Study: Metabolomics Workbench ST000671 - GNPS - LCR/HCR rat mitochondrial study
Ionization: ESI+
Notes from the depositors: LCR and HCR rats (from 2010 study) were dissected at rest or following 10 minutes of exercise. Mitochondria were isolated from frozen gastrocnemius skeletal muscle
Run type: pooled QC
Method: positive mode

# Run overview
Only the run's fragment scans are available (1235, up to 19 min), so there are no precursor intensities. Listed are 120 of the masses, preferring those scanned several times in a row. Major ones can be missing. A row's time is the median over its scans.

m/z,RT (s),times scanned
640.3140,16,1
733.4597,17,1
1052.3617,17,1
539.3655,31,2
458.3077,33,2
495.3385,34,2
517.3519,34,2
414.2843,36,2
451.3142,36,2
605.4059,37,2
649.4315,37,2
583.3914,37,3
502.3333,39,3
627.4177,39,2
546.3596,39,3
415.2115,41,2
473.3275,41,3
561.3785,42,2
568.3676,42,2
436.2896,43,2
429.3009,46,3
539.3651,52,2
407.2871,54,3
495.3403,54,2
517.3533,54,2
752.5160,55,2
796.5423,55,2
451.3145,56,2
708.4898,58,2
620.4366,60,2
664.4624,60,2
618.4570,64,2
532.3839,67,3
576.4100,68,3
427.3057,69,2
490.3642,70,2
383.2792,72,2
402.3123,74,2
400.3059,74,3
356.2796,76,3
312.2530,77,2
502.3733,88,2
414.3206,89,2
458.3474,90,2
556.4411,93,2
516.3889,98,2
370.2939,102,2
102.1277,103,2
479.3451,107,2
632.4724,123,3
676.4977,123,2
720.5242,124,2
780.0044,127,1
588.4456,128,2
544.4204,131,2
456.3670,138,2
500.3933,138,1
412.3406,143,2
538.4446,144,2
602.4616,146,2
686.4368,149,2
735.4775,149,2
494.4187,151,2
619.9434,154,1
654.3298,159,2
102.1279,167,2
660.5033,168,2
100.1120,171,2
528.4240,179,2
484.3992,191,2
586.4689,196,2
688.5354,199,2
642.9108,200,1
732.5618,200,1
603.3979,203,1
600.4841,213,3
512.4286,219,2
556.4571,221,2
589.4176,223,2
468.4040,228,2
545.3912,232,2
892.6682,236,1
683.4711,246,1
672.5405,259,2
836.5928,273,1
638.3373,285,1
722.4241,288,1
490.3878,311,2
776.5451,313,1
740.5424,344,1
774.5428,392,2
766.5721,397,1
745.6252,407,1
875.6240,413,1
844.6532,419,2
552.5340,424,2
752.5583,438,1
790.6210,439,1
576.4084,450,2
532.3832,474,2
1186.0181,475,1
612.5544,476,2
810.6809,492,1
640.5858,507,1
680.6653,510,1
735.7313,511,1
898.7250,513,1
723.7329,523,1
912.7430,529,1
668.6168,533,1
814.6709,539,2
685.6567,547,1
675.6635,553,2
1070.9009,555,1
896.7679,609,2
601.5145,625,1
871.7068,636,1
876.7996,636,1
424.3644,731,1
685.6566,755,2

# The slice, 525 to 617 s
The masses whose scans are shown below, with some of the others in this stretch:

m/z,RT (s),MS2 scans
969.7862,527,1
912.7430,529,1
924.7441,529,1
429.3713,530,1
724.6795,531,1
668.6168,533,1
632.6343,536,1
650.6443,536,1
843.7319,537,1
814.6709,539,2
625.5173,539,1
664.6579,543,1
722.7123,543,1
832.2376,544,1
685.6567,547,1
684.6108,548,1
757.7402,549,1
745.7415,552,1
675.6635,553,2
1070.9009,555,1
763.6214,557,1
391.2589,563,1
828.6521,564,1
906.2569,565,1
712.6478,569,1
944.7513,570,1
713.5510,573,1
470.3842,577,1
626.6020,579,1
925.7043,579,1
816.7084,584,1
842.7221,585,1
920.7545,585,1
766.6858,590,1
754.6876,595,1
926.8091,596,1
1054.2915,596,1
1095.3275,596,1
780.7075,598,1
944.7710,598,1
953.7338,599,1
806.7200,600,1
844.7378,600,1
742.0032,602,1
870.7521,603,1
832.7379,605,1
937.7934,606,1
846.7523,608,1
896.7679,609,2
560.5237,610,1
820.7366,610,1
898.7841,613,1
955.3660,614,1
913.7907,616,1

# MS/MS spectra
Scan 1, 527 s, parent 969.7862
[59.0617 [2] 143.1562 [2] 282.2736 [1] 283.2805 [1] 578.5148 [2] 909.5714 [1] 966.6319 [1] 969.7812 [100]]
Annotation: Ion formula probably C59H105N2O8+. Another ion of the same compound would help confirm this.

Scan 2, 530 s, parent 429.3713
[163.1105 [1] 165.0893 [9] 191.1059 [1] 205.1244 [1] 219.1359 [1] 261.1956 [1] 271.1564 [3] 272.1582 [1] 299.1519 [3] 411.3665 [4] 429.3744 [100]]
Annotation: Ion formula probably C29H49O2+.

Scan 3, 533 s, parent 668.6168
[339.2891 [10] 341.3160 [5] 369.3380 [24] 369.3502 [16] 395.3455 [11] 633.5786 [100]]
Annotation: Level 3: DG 18:1_20:0 | C41H78O5 | [M+NH4]+.
Annotated peaks: 339.2891 = C21H39O3+; 369.3380 = C23H45O3+

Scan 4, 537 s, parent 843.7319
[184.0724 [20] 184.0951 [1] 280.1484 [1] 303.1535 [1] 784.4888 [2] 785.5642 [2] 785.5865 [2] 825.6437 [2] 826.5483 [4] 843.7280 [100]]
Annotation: [M+H]+ of SM 44:1;O2, C49H99N2O6P (rule-based lipid annotation). Sum composition; the individual chains are not resolved.

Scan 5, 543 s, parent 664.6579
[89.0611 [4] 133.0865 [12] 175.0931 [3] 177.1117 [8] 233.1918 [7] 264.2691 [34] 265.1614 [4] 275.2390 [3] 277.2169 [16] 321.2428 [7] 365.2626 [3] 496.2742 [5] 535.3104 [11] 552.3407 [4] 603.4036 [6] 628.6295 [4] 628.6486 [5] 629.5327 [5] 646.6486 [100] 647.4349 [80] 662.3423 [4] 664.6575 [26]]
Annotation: Ion C43H86NO3+, likely [M+H]+ of C43H85NO3; structure open. (p = 0.96).
Annotated peaks: 264.2691 = C18H34N+; 277.2169 = C18H29O2+; 646.6486 = C43H84NO2+ (H2O lost); 664.6575 = precursor

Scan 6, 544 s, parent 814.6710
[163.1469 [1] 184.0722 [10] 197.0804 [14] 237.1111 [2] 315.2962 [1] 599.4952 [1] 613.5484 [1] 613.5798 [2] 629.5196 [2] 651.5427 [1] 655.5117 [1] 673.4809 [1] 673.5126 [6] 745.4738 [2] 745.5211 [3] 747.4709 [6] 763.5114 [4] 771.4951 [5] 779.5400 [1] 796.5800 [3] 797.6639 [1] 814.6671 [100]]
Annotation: Ion formula probably C47H93NO7P+. A better scan would help confirm this.

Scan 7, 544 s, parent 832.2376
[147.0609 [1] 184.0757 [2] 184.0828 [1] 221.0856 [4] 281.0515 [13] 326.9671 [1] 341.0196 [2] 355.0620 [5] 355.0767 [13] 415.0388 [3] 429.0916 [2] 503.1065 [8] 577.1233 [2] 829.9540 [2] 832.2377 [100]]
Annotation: Reads as siloxane background ion. (p = 0.95)

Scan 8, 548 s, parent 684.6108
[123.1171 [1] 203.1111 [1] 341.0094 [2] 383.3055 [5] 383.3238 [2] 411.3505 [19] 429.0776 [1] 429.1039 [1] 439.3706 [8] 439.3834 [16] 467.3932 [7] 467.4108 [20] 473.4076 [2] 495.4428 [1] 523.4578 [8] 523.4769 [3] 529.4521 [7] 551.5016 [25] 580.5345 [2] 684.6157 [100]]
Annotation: Ion formula C41H82NO6+; adduct and structure open.

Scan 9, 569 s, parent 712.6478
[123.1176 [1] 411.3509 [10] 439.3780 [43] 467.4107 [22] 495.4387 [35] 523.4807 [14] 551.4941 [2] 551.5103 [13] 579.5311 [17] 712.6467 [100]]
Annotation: Ion formula probably C43H86NO6+.
Annotated peaks: 439.3780 = C27H51O4+; 467.4107 = C29H55O4+; 495.4387 = C31H59O4+; 712.6467 = precursor

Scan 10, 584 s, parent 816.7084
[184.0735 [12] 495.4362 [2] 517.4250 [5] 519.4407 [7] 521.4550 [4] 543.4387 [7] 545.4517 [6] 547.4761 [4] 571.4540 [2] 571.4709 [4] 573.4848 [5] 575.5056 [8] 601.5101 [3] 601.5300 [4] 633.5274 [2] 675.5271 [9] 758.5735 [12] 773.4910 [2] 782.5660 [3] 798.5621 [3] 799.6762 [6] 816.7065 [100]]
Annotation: Formula only (level 4): ion C51H94NO6+; adduct uncertain.
Annotated peaks: 517.4250 = C33H57O4+; 519.4407 = C33H59O4+; 521.4550 = C33H61O4+; 543.4387 = C35H59O4+; 571.4709 = C37H63O4+; 575.5056 = C37H67O4+; 601.5101 = C38H67NO4+•; 816.7065 = precursor

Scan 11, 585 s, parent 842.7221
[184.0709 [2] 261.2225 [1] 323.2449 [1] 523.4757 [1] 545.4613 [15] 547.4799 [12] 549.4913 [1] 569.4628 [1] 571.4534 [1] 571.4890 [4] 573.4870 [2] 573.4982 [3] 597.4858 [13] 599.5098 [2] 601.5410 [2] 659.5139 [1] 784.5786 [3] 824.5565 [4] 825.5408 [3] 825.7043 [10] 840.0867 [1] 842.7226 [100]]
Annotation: Ion formula C53H96NO6+; adduct and structure open.

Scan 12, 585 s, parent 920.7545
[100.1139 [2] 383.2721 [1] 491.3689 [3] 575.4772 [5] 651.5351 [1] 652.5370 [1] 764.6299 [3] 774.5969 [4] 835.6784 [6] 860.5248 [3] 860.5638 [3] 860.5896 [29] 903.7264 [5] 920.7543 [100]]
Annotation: Ion formula probably C59H100NO6+. The selected precursor is its M+2 isotope peak.

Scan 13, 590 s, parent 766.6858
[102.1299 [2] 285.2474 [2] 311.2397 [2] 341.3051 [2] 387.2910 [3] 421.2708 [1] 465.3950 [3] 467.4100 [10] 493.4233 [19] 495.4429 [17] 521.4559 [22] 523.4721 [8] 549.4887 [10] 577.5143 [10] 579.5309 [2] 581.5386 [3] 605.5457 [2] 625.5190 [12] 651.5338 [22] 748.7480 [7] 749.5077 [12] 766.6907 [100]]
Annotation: Lipid: TG 44:1 (C47H88O6, [M+NH4]+). Sum composition; the individual chains are not resolved.
Annotated peaks: 341.3051 = C21H41O3+; 387.2910 = C25H39O3+; 465.3950 = C29H53O4+; 467.4100 = C29H55O4+; 493.4233 = C31H57O4+; 495.4429 = C31H59O4+; 521.4559 = C33H61O4+; 523.4721 = C33H63O4+; 549.4887 = C35H65O4+; 766.6907 = precursor

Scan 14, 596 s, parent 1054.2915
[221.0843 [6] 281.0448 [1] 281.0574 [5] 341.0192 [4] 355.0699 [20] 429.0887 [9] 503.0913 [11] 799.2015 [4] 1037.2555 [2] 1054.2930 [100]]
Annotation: Reads as siloxane background ion. (p = 0.95)

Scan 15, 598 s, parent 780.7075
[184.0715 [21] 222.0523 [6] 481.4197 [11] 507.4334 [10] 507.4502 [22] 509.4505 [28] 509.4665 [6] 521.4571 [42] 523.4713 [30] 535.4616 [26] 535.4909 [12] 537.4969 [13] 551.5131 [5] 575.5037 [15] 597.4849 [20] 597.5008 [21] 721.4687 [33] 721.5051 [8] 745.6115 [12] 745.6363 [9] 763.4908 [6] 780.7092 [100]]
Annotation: Formula only (level 4): ion C48H94NO6+; adduct uncertain.
Annotated peaks: 521.4571 = C33H61O4+; 523.4713 = C33H63O4+; 535.4616 = C33H61NO4+•; 780.7092 = precursor

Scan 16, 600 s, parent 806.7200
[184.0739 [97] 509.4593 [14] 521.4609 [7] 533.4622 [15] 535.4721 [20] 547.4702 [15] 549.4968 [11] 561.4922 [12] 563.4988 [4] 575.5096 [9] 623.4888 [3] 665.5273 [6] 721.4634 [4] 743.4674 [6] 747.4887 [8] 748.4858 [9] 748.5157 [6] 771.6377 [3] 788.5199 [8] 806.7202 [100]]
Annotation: Level 3: TG 47:2 | C50H92O6 | [M+NH4]+. Sum composition; the individual chains are not resolved.
Annotated peaks: 509.4593 = C32H61O4+; 535.4721 = C34H63O4+; 547.4702 = C35H63O4+; 806.7202 = precursor

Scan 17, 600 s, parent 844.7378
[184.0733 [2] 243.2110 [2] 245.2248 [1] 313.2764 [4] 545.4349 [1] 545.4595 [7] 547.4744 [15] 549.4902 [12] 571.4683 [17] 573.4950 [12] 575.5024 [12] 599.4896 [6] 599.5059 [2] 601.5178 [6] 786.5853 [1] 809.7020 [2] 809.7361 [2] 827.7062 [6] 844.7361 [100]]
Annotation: Ion formula C53H98NO6+; adduct and structure open. (p = 0.99). Likely class: Glycerolipids.
Annotated peaks: 243.2110 = C18H27+; 313.2764 = C22H35N+•; 545.4595 = C35H61O4+; 547.4744 = C35H63O4+; 549.4902 = C35H65O4+; 575.5024 = C37H67O4+; 599.4896 = C38H65NO4+•; 599.5059 = C39H67O4+; 601.5178 = C39H69O4+; 809.7020 = C53H93O5+ (H2O + NH3 lost); 844.7361 = precursor

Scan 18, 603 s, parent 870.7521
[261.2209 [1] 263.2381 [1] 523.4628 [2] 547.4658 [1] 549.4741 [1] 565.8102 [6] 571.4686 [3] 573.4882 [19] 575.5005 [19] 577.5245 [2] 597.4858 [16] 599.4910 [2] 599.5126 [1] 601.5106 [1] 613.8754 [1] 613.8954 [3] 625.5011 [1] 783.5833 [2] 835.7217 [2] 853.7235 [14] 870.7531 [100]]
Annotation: [M+NH4]+ of TG 52:5, C55H96O6 (rule-based lipid annotation).
Annotated peaks: 261.2209 = C18H29O+; 573.4882 = C37H65O4+; 597.4858 = C39H65O4+; 835.7217 = C55H95O5+ (H2O + NH3 lost); 870.7531 = precursor

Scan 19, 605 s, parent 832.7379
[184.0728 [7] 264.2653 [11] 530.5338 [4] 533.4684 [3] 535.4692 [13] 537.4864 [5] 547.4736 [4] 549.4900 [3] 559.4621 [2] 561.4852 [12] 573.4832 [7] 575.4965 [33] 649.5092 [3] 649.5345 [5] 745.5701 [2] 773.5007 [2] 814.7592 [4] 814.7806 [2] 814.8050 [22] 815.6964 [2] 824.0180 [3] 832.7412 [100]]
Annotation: Lipid: TG 49:3 (C52H94O6, [M+NH4]+). Only the total of carbons and double bonds is known.
Annotated peaks: 537.4864 = C34H65O4+; 547.4736 = C35H63O4+; 549.4900 = C35H65O4+; 561.4852 = C36H65O4+; 832.7412 = precursor

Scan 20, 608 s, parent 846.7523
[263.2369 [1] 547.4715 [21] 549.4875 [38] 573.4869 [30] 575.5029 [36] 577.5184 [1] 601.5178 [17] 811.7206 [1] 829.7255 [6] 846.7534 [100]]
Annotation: Lipid: TG 50:3 (C53H96O6, [M+NH4]+).
Annotated peaks: 547.4715 = C35H63O4+; 549.4875 = C35H65O4+; 573.4869 = C37H65O4+; 575.5029 = C37H67O4+; 601.5178 = C39H69O4+; 829.7255 = C53H97O6+ (NH3 lost); 846.7534 = precursor

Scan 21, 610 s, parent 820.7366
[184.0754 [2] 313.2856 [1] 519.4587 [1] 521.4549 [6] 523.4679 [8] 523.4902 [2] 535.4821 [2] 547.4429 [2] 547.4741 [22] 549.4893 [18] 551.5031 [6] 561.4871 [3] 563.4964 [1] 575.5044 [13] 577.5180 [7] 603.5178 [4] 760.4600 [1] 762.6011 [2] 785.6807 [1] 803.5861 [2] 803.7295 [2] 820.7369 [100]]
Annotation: Level 3: TG 48:2 | C51H94O6 | [M+NH4]+.
Annotated peaks: 521.4549 = C33H61O4+; 547.4741 = C35H63O4+; 549.4893 = C35H65O4+; 551.5031 = C35H67O4+; 561.4871 = C36H65O4+; 575.5044 = C37H67O4+; 577.5180 = C37H69O4+; 820.7369 = precursor

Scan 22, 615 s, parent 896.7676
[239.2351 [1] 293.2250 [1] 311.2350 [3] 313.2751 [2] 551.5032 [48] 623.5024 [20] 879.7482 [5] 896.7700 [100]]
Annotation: [M+NH4]+ of TG 54:6, C57H98O6 (rule-based lipid annotation).
Annotated peaks: 313.2751 = C19H37O3+; 551.5032 = C35H67O4+; 623.5024 = C41H67O4+; 879.7482 = C57H99O6+ (NH3 lost); 896.7700 = precursor

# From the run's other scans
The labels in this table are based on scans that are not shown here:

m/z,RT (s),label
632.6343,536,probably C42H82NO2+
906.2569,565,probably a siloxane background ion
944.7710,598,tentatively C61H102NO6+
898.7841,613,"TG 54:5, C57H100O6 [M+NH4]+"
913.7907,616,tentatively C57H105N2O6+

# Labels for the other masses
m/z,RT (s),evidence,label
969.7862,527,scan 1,tentatively C59H105N2O8+
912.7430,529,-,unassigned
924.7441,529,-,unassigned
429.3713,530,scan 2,tentatively C29H49O2+
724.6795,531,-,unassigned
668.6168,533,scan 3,"DG 18:1_20:0, C41H78O5 [M+NH4]+"
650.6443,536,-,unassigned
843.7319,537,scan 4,"SM 44:1;O2, C49H99N2O6P [M+H]+"
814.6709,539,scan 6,tentatively C47H93NO7P+
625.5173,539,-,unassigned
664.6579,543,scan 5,probably C43H85NO3 [M+H]+
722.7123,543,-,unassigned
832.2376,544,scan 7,probably a siloxane background ion
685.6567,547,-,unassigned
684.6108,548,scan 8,probably C41H82NO6+
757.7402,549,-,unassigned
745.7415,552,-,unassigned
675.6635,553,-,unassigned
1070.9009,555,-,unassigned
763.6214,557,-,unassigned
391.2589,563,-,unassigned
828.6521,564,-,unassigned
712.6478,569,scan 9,tentatively C43H86NO6+
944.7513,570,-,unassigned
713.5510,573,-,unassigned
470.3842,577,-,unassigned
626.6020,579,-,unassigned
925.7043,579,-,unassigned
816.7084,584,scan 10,C51H94NO6+
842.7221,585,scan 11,probably C53H96NO6+
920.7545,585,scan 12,perhaps an isotope peak of C59H100NO6+
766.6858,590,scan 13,"TG 44:1, C47H88O6 [M+NH4]+"
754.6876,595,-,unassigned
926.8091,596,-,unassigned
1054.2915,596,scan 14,probably a siloxane background ion
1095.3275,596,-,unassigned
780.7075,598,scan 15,C48H94NO6+
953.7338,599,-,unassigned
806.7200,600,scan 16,"TG 47:2, C50H92O6 [M+NH4]+"
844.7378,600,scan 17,C53H98NO6+
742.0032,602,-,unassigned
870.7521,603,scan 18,"TG 52:5, C55H96O6 [M+NH4]+"
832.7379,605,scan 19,"TG 49:3, C52H94O6 [M+NH4]+"
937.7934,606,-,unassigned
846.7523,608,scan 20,"TG 50:3, C53H96O6 [M+NH4]+"
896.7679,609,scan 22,"TG 54:6, C57H98O6 [M+NH4]+"
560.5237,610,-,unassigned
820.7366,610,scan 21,"TG 48:2, C51H94O6 [M+NH4]+"
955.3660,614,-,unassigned